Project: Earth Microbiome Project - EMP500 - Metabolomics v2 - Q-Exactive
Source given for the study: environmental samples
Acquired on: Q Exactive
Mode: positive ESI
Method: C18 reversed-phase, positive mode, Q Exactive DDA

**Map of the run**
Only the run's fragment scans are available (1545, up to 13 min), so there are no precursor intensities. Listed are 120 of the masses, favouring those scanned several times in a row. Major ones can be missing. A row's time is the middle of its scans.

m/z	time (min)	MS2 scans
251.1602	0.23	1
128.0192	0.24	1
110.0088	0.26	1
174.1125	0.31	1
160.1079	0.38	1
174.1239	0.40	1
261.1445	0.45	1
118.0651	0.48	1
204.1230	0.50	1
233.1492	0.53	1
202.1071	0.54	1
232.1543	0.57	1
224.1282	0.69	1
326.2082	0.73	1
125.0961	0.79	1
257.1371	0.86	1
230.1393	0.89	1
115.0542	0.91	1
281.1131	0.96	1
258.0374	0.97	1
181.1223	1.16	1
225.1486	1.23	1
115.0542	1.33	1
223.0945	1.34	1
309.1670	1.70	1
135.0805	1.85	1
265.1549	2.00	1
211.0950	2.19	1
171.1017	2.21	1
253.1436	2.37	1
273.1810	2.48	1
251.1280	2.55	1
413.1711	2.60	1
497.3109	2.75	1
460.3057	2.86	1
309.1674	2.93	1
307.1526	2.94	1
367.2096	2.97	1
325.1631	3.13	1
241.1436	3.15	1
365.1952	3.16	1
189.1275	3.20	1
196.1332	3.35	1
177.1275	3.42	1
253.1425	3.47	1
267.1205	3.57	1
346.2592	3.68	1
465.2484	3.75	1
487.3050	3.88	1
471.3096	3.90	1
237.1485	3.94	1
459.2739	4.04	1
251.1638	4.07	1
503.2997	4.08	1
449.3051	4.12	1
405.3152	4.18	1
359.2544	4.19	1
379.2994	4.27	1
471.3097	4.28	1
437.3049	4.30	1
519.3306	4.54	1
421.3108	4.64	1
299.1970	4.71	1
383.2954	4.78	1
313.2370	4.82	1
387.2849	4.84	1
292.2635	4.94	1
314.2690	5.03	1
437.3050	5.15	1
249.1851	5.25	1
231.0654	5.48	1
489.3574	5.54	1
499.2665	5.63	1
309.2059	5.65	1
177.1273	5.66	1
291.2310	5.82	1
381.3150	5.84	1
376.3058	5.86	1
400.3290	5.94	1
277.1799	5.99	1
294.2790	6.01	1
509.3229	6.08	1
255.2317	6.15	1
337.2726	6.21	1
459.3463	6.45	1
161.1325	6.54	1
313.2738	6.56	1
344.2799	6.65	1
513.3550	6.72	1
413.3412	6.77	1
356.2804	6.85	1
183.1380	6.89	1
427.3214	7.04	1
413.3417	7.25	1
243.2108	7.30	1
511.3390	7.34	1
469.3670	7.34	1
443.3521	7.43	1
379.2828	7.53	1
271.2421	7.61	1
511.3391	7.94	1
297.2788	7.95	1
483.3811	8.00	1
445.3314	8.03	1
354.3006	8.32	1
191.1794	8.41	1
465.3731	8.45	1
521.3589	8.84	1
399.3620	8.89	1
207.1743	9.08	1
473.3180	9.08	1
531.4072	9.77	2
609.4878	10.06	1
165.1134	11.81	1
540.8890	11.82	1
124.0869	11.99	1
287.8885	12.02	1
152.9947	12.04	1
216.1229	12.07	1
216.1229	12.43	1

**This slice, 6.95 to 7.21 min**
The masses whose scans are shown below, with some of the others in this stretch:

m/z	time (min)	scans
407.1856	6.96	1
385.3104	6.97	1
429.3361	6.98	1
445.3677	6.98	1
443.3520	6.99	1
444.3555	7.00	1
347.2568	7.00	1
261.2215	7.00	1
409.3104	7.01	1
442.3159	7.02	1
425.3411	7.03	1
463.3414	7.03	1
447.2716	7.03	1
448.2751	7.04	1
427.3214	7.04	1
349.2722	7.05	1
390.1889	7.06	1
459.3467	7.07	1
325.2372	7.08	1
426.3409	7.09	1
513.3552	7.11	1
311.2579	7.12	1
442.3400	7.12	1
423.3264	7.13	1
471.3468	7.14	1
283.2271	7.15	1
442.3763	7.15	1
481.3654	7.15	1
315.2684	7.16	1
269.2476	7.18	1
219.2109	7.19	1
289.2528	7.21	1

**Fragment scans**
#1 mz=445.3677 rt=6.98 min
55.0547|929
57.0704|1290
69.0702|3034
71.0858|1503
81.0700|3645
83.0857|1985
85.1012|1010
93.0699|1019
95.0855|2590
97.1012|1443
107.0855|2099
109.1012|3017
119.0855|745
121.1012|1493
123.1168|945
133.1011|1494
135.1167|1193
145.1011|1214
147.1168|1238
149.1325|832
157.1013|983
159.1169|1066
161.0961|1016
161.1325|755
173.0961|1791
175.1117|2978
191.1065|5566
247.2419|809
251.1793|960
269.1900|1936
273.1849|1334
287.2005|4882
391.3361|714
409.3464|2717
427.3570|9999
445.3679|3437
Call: Ion C29H49O3+, likely [M+H]+ of C29H48O3; structure open. (p = 0.95). Class: Steroids and steroid derivatives.
Peak formulas, by exact mass:
55.0547: C4H7+
57.0704: C4H9+
69.0702: C5H9+
71.0858: C5H11+
81.0700: C6H9+
83.0857: C6H11+
85.1012: C6H13+
93.0699: C7H9+
95.0855: C7H11+
97.1012: C7H13+
107.0855: C8H11+
109.1012: C8H13+
119.0855: C9H11+
157.1013: C12H13+
161.0961: C11H13O+
173.0961: C12H13O+
175.1117: C12H15O+
191.1065: C12H15O2+
247.2419: C18H31+ loss of C11H18O3
273.1849: C18H25O2+ loss of C11H24O
287.2005: C19H27O2+ loss of C10H22O
391.3361: C29H43+ loss of 3 H2O
409.3464: C29H45O+ loss of 2 H2O
427.3570: C29H47O2+ loss of H2O
445.3679: C29H49O3+ (precursor)

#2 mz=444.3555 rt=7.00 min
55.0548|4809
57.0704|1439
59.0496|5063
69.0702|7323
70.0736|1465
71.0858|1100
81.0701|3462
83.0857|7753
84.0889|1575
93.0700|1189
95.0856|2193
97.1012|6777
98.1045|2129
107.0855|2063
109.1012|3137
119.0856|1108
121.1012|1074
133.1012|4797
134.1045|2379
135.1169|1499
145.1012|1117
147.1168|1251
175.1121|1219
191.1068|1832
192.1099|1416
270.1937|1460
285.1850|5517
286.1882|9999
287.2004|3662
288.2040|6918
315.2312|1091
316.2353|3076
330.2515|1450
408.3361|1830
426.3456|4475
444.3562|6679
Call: Tentative composition C29H47O3+. The selected precursor is its M+1 isotope peak. (p = 0.79)

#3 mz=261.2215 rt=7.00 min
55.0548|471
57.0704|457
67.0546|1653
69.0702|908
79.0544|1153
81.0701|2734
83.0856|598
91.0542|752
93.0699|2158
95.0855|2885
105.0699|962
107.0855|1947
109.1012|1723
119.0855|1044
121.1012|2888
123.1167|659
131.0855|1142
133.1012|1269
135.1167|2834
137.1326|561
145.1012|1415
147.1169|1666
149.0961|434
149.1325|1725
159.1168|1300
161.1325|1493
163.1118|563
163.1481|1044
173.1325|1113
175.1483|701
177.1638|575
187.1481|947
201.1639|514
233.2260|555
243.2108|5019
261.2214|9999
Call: Tentatively the lipid FA 18:3 (C18H30O2, [M+H-H2O]+). (p = 0.54).
Peak formulas, by exact mass:
55.0548: C4H7+
57.0704: C4H9+
67.0546: C5H7+ loss of C13H22O
69.0702: C5H9+ loss of C13H20O
79.0544: C6H7+ loss of C12H22O
81.0701: C6H9+ loss of C12H20O
83.0856: C6H11+ loss of C12H18O
91.0542: C7H7+ loss of C11H22O
93.0699: C7H9+ loss of C11H20O
95.0855: C7H11+ loss of C11H18O
105.0699: C8H9+ loss of C10H20O
107.0855: C8H11+ loss of C10H18O
109.1012: C8H13+ loss of C10H16O
119.0855: C9H11+ loss of C9H18O
137.1326: C10H17+ loss of C8H12O
149.0961: C10H13O+ loss of C8H16
163.1118: C11H15O+ loss of C7H14
163.1481: C12H19+ loss of C6H10O
175.1483: C13H19+ loss of C5H10O
177.1638: C13H21+ loss of C5H8O
187.1481: C14H19+ loss of C4H10O
201.1639: C15H21+ loss of C3H8O
233.2260: C17H29+ loss of CO
243.2108: C18H27+ loss of H2O
261.2214: C18H29O+ (precursor)

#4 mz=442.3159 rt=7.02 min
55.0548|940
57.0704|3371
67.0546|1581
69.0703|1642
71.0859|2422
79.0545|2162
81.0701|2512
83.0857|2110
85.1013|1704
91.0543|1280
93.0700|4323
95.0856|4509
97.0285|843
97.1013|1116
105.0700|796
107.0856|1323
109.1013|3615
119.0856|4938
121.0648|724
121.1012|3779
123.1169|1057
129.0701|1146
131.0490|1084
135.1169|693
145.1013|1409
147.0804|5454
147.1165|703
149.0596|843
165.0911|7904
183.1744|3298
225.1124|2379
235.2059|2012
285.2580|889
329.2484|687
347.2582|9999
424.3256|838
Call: Ion C24H44NO6+, likely [M+NH4]+ of C24H40O6; structure open. (p = 0.99).
Peak formulas, by exact mass:
55.0548: C4H7+
57.0704: C4H9+
67.0546: C5H7+
69.0703: C5H9+
71.0859: C5H11+
79.0545: C6H7+
81.0701: C6H9+
83.0857: C6H11+
85.1013: C6H13+
91.0543: C7H7+
93.0700: C7H9+
95.0856: C7H11+
97.0285: C5H5O2+
97.1013: C7H13+
105.0700: C8H9+
107.0856: C8H11+
109.1013: C8H13+
119.0856: C9H11+
121.0648: C8H9O+
129.0701: C10H9+
131.0490: C9H7O+
147.0804: C10H11O+
149.0596: C9H9O2+
165.0911: C10H13O2+
183.1744: C12H23O+
225.1124: C12H17O4+
235.2059: C16H27O+
285.2580: C21H33+
329.2484: C22H33O2+
347.2582: C22H35O3+

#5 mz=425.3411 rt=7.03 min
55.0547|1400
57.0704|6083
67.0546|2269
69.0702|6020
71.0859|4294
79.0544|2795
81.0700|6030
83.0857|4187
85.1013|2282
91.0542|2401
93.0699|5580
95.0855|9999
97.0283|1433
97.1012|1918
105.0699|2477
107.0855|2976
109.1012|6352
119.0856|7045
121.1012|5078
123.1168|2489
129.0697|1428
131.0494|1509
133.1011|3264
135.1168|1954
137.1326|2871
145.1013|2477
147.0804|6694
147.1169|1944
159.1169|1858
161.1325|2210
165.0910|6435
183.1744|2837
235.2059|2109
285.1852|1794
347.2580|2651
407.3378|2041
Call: Ranked ion formulas (unconfirmed): C29H45O2+ 0.88. Under C29H45O2+: fragment formulas: 285.1852 C19H25O2+, 235.2059 C16H27O+, 183.1744 C12H23O+, 165.0910 C10H13O2+, 147.0804 C10H11O+, 137.1326 C10H17+, 131.0494 C9H7O+, 129.0697 C10H9+, 119.0856 C9H11+, 109.1012 C8H13+, 107.0855 C8H11+, 105.0699 C8H9+, 97.1012 C7H13+, 97.0283 C5H5O2+, 95.0855 C7H11+, 93.0699 C7H9+, 91.0542 C7H7+, 85.1013 C6H13+, 83.0857 C6H11+, 81.0700 C6H9+, 79.0544 C6H7+, 71.0859 C5H11+, 69.0702 C5H9+, 67.0546 C5H7+, 57.0704 C4H9+, 55.0547 C4H7+. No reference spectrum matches.

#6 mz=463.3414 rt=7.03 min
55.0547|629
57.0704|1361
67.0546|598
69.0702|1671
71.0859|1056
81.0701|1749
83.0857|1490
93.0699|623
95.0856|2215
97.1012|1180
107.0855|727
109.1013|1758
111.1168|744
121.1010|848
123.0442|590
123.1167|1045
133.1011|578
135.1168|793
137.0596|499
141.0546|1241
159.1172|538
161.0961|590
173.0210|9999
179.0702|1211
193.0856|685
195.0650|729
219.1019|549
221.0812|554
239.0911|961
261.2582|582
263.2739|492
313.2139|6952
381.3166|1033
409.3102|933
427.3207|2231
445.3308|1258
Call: Tentative composition C28H47O5+. (p = 0.70).
Peak formulas, by exact mass:
55.0547: C4H7+
57.0704: C4H9+
67.0546: C5H7+
69.0702: C5H9+
71.0859: C5H11+
81.0701: C6H9+
83.0857: C6H11+
93.0699: C7H9+
95.0856: C7H11+
97.1012: C7H13+
107.0855: C8H11+
109.1013: C8H13+
111.1168: C8H15+
123.0442: C7H7O2+
137.0596: C8H9O2+
141.0546: C7H9O3+
161.0961: C11H13O+
179.0702: C10H11O3+
193.0856: C11H13O3+
195.0650: C10H11O4+
219.1019: C13H15O3+
221.0812: C12H13O4+
239.0911: C12H15O5+
261.2582: C19H33+
263.2739: C19H35+
409.3102: C28H41O2+ loss of 3 H2O
427.3207: C28H43O3+ loss of 2 H2O
445.3308: C28H45O4+ loss of H2O

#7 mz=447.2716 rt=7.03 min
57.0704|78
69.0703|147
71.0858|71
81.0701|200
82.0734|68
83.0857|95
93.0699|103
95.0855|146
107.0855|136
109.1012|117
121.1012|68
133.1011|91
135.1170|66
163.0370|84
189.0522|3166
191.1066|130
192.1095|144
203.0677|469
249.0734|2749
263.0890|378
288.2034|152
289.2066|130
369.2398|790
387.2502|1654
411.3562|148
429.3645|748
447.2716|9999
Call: Appears at about the same time as scan 4, and together they fit one molecule, C24H40O6, as [M+NH4]+ there and [M+Na]+ here. So this ion is probably C24H40NaO6+.
Possible structures for C24H40O6 [M+Na]+ (probability):
CCCCCCCCCCCC(CC1=CC(O)C=C(OC)C1OC(C)=O)OC(C)=O (0.06)
4,5-di-O-acetyl hygrophorone A14, CCCCCCCCCCCCCCC(OC(C)=O)C1(O)C(=O)C=CC1OC(C)=O (0.06)
1,4-di-O-acetyl hygrophorone E14, CCCCCCCCCCCCCCC(=O)C1(O)C(OC(C)=O)C=CC1OC(C)=O (0.05)
CCCCCCCCCCCC1CC(OC(C)=O)CC2(CC3OC(=O)CCC3O2)O1 (in silico) (0.03)
CCCCCCCCCCCC(O)CC1CC(O)CC2(CC3OC(=O)C=CC3O2)O1 (in silico) (0.03)
other (0.77)
Peak formulas, by exact mass:
69.0703: C5H9+
81.0701: C6H9+
95.0855: C7H11+
107.0855: C8H11+
189.0522: C9H10NaO3+
191.1066: C12H15O2+
203.0677: C10H12NaO3+
249.0734: C11H14NaO5+ loss of C13H26O
263.0890: C12H16NaO5+ loss of C12H24O
369.2398: C22H34NaO3+ loss of C2H6O3
387.2502: C22H36NaO4+ loss of C2H4O2
447.2716: C24H40NaO6+ (precursor)

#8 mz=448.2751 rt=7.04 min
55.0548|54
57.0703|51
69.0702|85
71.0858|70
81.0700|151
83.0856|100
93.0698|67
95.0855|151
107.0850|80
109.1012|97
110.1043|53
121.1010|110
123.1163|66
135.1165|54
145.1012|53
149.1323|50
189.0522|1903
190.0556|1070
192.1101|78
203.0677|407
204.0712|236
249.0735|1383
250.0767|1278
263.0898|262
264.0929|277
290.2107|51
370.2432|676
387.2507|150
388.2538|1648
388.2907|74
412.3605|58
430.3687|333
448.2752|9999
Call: Tentative composition C24H40NaO6+. The selected precursor is its M+1 isotope peak.

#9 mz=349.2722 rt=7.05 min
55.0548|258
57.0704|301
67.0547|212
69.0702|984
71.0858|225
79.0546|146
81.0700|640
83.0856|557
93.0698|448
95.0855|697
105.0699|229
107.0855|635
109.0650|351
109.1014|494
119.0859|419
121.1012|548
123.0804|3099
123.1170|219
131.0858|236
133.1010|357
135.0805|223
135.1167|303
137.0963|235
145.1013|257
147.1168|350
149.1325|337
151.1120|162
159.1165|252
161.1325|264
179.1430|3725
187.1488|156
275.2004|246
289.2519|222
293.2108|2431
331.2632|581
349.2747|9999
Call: Ion C22H37O3+, likely [M+H]+ of C22H36O3; structure open. A better scan would help confirm this. (p = 0.70).
Possible structures for C22H36O3 [M+H]+ (probability):
12,15-Epoxy-13,14-dimethyleicosa-10,12,14-trienoic acid, CCCCCc1oc(C=CCCCCCCCCC(=O)O)c(C)c1C (0.48)
other (0.52)
Peak formulas, by exact mass:
55.0548: C4H7+
57.0704: C4H9+
67.0547: C5H7+
69.0702: C5H9+
71.0858: C5H11+
81.0700: C6H9+
83.0856: C6H11+
93.0698: C7H9+
95.0855: C7H11+
105.0699: C8H9+
107.0855: C8H11+
109.0650: C7H9O+
109.1014: C8H13+
119.0859: C9H11+
123.0804: C8H11O+
135.0805: C9H11O+
137.0963: C9H13O+
151.1120: C10H15O+ loss of C12H22O2
179.1430: C12H19O+ loss of C10H18O2
187.1488: C14H19+ loss of C8H18O3
275.2004: C18H27O2+ loss of C4H10O
289.2519: C20H33O+ loss of C2H4O2
293.2108: C18H29O3+ loss of C4H8
331.2632: C22H35O2+ loss of H2O
349.2747: C22H37O3+ (precursor)

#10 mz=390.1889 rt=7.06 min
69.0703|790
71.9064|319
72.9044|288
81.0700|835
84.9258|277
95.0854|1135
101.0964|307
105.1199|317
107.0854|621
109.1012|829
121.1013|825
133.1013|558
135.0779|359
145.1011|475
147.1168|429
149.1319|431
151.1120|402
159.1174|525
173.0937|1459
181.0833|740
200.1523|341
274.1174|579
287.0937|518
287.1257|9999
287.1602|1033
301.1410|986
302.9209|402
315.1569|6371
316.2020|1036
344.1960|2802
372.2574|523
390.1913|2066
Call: Tentative composition C19H29NNaO6+. (p = 0.55).
Peak formulas, by exact mass:
69.0703: C5H9+
81.0700: C6H9+
95.0854: C7H11+
107.0854: C8H11+
109.1012: C8H13+
151.1120: C10H15O+
173.0937: C10H14NaO+
181.0833: C8H14NaO3+
287.1257: C15H20NaO4+ loss of C4H9NO2
301.1410: C16H22NaO4+ loss of C3H7NO2
315.1569: C17H24NaO4+ loss of C2H5NO2
390.1913: C19H29NNaO6+ (precursor)

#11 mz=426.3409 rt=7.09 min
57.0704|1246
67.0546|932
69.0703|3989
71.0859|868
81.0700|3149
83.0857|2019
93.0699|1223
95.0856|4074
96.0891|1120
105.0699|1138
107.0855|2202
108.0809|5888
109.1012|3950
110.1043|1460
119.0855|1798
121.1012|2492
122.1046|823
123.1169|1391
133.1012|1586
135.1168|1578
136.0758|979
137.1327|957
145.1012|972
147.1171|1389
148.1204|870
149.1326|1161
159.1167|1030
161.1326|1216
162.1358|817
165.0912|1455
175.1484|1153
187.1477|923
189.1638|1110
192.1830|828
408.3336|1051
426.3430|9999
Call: Tentative composition C24H45N2O4+. The selected precursor is its M+1 isotope peak. (p = 0.72)

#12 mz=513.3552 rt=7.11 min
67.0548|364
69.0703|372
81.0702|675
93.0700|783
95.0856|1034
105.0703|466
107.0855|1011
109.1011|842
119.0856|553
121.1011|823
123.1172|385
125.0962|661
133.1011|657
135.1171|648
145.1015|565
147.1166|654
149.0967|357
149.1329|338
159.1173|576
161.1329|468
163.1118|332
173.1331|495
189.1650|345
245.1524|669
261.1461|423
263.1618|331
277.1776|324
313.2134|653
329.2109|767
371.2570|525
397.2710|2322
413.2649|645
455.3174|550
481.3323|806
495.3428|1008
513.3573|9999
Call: Tentative composition C30H50NaO5+. (p = 0.78).
Peak formulas, by exact mass:
67.0548: C5H7+
69.0703: C5H9+
81.0702: C6H9+
93.0700: C7H9+
95.0856: C7H11+
105.0703: C8H9+
107.0855: C8H11+
109.1011: C8H13+
119.0856: C9H11+
125.0962: C8H13O+
149.0967: C10H13O+
163.1118: C11H15O+
261.1461: C14H22NaO3+
263.1618: C14H24NaO3+
277.1776: C15H26NaO3+
313.2134: C19H30NaO2+
329.2109: C21H29O3+
371.2570: C24H35O3+
397.2710: C24H38NaO3+ loss of C6H12O2
513.3573: C30H50NaO5+ (precursor)

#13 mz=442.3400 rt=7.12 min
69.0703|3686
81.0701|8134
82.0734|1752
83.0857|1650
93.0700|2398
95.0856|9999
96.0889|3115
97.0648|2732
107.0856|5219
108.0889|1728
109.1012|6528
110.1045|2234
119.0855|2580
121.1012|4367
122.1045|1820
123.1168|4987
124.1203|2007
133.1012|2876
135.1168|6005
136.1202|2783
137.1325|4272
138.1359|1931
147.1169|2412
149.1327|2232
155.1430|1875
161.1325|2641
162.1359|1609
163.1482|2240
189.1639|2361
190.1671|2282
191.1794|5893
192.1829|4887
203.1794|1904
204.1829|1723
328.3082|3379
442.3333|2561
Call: Ion C29H45O3+, likely [M+H]+ of C29H44O3; structure open. (p = 0.76) Class: Prenol lipids. The selected precursor is its M+1 isotope peak.

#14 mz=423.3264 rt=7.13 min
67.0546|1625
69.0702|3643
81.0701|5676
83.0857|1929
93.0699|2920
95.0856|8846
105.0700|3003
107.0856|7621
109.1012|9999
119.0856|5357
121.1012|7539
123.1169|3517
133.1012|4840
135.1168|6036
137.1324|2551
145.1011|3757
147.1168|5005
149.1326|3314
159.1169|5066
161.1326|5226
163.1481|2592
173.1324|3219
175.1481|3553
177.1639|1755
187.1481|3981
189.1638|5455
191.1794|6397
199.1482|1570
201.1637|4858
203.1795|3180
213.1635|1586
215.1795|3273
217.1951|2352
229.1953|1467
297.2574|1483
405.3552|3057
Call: Level 3: related to the [M+H-H2O]+ ion of Trametenolic acid, CC(C)=CCCC(C(=O)O)C1CCC2(C)C3=C(CCC12C)C1(C)CCC(O)C(C)(C)C1CC3, with -CH4 (-16.0313 Da). That gives C29H43O2+. The formula is firmer than the structure.
Peak formulas, by exact mass:
67.0546: C5H7+
69.0702: C5H9+
81.0701: C6H9+
83.0857: C6H11+
93.0699: C7H9+
95.0856: C7H11+
105.0700: C8H9+
107.0856: C8H11+
109.1012: C8H13+
119.0856: C9H11+
137.1324: C10H17+
175.1481: C13H19+
187.1481: C14H19+
189.1638: C14H21+
191.1794: C14H23+
199.1482: C15H19+
201.1637: C15H21+
203.1795: C15H23+
297.2574: C22H33+ loss of C7H10O2

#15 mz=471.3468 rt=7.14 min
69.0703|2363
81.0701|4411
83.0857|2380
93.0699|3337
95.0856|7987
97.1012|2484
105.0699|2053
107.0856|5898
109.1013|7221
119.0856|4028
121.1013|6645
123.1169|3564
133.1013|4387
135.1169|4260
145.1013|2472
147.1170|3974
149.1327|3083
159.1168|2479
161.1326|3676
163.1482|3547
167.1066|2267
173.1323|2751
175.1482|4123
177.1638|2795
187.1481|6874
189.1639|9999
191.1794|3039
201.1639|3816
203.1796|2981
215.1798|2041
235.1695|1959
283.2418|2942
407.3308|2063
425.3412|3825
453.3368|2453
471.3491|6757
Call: Composition C30H47O4+; not identified further. (p = 1.00). Class: Prenol lipids.
Peak formulas, by exact mass:
69.0703: C5H9+
81.0701: C6H9+
83.0857: C6H11+
93.0699: C7H9+
95.0856: C7H11+
97.1012: C7H13+
105.0699: C8H9+
107.0856: C8H11+
109.1013: C8H13+
119.0856: C9H11+
163.1482: C12H19+
167.1066: C10H15O2+
175.1482: C13H19+
177.1638: C13H21+
187.1481: C14H19+
189.1639: C14H21+
191.1794: C14H23+
201.1639: C15H21+
203.1796: C15H23+
215.1798: C16H23+
235.1695: C15H23O2+
283.2418: C21H31+ loss of C9H16O4
407.3308: C29H43O+ loss of CH2O2 + H2O
425.3412: C29H45O2+ loss of CH2O2
453.3368: C30H45O3+ loss of H2O
471.3491: C30H47O4+ (precursor)

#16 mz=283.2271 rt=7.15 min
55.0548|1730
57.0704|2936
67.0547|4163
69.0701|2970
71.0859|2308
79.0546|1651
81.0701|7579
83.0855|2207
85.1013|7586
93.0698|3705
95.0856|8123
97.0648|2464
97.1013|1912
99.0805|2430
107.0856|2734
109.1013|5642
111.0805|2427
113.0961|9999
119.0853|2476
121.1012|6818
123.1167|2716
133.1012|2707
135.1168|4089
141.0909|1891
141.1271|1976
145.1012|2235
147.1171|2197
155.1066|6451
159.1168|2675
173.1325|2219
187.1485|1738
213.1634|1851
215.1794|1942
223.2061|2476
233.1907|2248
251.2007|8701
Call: Tentatively the lipid FA 16:2;O methyl ester (C17H30O3, [M+H]+). (p = 0.60).
Peak formulas, by exact mass:
55.0548: C4H7+
57.0704: C4H9+
67.0547: C5H7+
69.0701: C5H9+
71.0859: C5H11+
79.0546: C6H7+
81.0701: C6H9+
83.0855: C6H11+
85.1013: C6H13+ loss of C11H18O3
93.0698: C7H9+ loss of C10H22O3
95.0856: C7H11+ loss of C10H20O3
97.0648: C6H9O+ loss of C11H22O2
97.1013: C7H13+ loss of C10H18O3
99.0805: C6H11O+ loss of C11H20O2
107.0856: C8H11+ loss of C9H20O3
109.1013: C8H13+ loss of C9H18O3
111.0805: C7H11O+ loss of C10H20O2
113.0961: C7H13O+ loss of C10H18O2
119.0853: C9H11+
141.0909: C8H13O2+ loss of C9H18O
141.1271: C9H17O+ loss of C8H14O2
155.1066: C9H15O2+ loss of C8H16O
187.1485: C14H19+
213.1634: C16H21+
215.1794: C16H23+
223.2061: C15H27O+ loss of C2H4O2
233.1907: C16H25O+
251.2007: C16H27O2+ loss of CH4O

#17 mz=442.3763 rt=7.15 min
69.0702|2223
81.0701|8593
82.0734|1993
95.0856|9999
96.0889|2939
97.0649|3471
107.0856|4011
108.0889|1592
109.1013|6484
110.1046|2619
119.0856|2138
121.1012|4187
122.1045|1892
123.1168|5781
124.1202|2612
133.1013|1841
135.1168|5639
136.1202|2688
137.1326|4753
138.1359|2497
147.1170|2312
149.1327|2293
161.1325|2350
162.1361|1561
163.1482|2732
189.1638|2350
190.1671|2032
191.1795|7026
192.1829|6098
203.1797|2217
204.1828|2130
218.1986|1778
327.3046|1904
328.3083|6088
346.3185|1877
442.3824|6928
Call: Ion C30H49O2+, likely [M+H]+ of C30H48O2; structure open. The selected precursor is its M+1 isotope peak. (p = 0.76)

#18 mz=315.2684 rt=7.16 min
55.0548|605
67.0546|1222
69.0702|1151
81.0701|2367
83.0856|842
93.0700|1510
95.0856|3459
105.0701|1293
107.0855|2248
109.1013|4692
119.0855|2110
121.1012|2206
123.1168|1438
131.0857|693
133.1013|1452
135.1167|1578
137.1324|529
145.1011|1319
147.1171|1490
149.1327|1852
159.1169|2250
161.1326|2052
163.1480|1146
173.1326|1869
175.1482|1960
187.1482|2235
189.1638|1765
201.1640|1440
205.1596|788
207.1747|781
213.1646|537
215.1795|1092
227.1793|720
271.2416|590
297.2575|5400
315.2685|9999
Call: Level 3: related to the [M+H-H2O]+ ion of 24-oxocholesterol (LMST01010133), CC(C)C(=O)CCC(C)C1CCC2C3CC=C4CC(O)CCC4(C)C3CCC12C, with -C5H8 (-68.0626 Da). That gives C22H35O+. The scaffold is a hypothesis.
Peak formulas, by exact mass:
55.0548: C4H7+
67.0546: C5H7+
69.0702: C5H9+
81.0701: C6H9+
83.0856: C6H11+
93.0700: C7H9+
95.0856: C7H11+
105.0701: C8H9+
107.0855: C8H11+
109.1013: C8H13+
119.0855: C9H11+ loss of C13H24O
137.1324: C10H17+ loss of C12H18O
163.1480: C12H19+ loss of C10H16O
175.1482: C13H19+ loss of C9H16O
187.1482: C14H19+ loss of C8H16O
189.1638: C14H21+ loss of C8H14O
201.1640: C15H21+ loss of C7H14O
213.1646: C16H21+ loss of C6H14O
215.1795: C16H23+ loss of C6H12O
297.2575: C22H33+ loss of H2O
315.2685: C22H35O+ (precursor)

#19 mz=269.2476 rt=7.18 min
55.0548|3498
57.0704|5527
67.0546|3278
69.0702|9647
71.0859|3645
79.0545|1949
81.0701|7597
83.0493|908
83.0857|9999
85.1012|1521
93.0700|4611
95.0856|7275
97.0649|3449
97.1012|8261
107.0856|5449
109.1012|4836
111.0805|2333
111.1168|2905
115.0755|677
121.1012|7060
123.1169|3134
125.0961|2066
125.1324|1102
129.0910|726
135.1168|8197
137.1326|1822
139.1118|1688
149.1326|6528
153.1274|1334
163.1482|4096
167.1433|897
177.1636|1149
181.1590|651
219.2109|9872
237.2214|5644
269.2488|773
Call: Composition C17H33O2+; not identified further. (p = 1.00).
Possible structures for C17H34O3 [M+H-H2O]+ (probability):
methyl 7-hydroxyhexadecanoate, CCCCCCCCCC(O)CCCCCC(=O)OC (0.07)
methyl 10-hydroxyhexadecanoate, CCCCCCC(O)CCCCCCCCC(=O)OC (0.07)
methyl 8-hydroxyhexadecanoate, CCCCCCCCC(O)CCCCCCC(=O)OC (0.06)
methyl 6-hydroxyhexadecanoate, CCCCCCCCCCC(O)CCCCC(=O)OC (0.05)
methyl 9-hydroxyhexadecanoate, CCCCCCCC(O)CCCCCCCC(=O)OC (0.03)
other (0.72)
Peak formulas, by exact mass:
55.0548: C4H7+
57.0704: C4H9+
67.0546: C5H7+
69.0702: C5H9+
71.0859: C5H11+ loss of C12H22O2
79.0545: C6H7+
81.0701: C6H9+ loss of C11H24O2
83.0493: C5H7O+ loss of C12H26O
83.0857: C6H11+ loss of C11H22O2
85.1012: C6H13+ loss of C11H20O2
93.0700: C7H9+
95.0856: C7H11+ loss of C10H22O2
97.0649: C6H9O+ loss of C11H24O
97.1012: C7H13+ loss of C10H20O2
107.0856: C8H11+
109.1012: C8H13+ loss of C9H20O2
111.0805: C7H11O+ loss of C10H22O
111.1168: C8H15+ loss of C9H18O2
115.0755: C6H11O2+ loss of C11H22
125.0961: C8H13O+ loss of C9H20O
125.1324: C9H17+ loss of C8H16O2
129.0910: C7H13O2+ loss of C10H20
137.1326: C10H17+ loss of C7H16O2
139.1118: C9H15O+ loss of C8H18O
153.1274: C10H17O+ loss of C7H16O
167.1433: C11H19O+ loss of C6H14O
181.1590: C12H21O+ loss of C5H12O
219.2109: C16H27+
237.2214: C16H29O+ loss of CH4O
269.2488: C17H33O2+ (precursor)

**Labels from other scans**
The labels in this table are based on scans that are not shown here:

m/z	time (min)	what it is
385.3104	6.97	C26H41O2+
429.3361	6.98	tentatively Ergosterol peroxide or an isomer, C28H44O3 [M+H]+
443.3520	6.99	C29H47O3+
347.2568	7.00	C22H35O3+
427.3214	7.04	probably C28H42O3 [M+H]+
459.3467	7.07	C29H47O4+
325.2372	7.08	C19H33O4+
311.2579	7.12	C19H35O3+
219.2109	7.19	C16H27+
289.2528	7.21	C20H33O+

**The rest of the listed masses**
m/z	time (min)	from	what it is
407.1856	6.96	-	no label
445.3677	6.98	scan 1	probably C29H48O3 [M+H]+
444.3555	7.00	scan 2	perhaps an isotope peak of C29H47O3+
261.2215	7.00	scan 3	tentatively FA 18:3, C18H30O2 [M+H-H2O]+
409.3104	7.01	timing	probably [M+H-H2O]+ of the molecule that gives 427.3214 (C28H42O3)
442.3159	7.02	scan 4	probably C24H40O6 [M+NH4]+
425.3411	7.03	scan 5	no label
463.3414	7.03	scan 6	tentatively C28H47O5+
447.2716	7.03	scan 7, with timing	probably [M+Na]+ of the molecule that gives 442.3159 (C24H40O6)
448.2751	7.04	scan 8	perhaps an isotope peak of C24H40NaO6+
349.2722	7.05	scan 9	probably C22H36O3 [M+H]+
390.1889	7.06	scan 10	tentatively C19H29NNaO6+
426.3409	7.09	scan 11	perhaps an isotope peak of C24H45N2O4+
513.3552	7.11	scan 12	tentatively C30H50NaO5+
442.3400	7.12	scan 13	perhaps an isotope peak of C29H45O3+
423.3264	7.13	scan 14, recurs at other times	C29H43O2+ (perhaps background, or a peak's tail)
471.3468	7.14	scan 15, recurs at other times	C30H47O4+ (perhaps background, or a peak's tail)
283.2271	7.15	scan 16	tentatively FA 16:2;O methyl ester, C17H30O3 [M+H]+
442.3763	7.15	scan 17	perhaps an isotope peak of C30H49O2+
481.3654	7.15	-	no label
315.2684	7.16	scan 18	C22H35O+
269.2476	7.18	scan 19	C17H33O2+

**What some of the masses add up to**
- At 7.02 min, 2 masses probably come from one molecule, C24H40O6: 442.3159 [M+NH4]+ and 447.2716 [M+Na]+.
- At 7.04 min, 2 masses probably come from one molecule, C28H42O3: 427.3214 [M+H]+ and 409.3104 [M+H-H2O]+.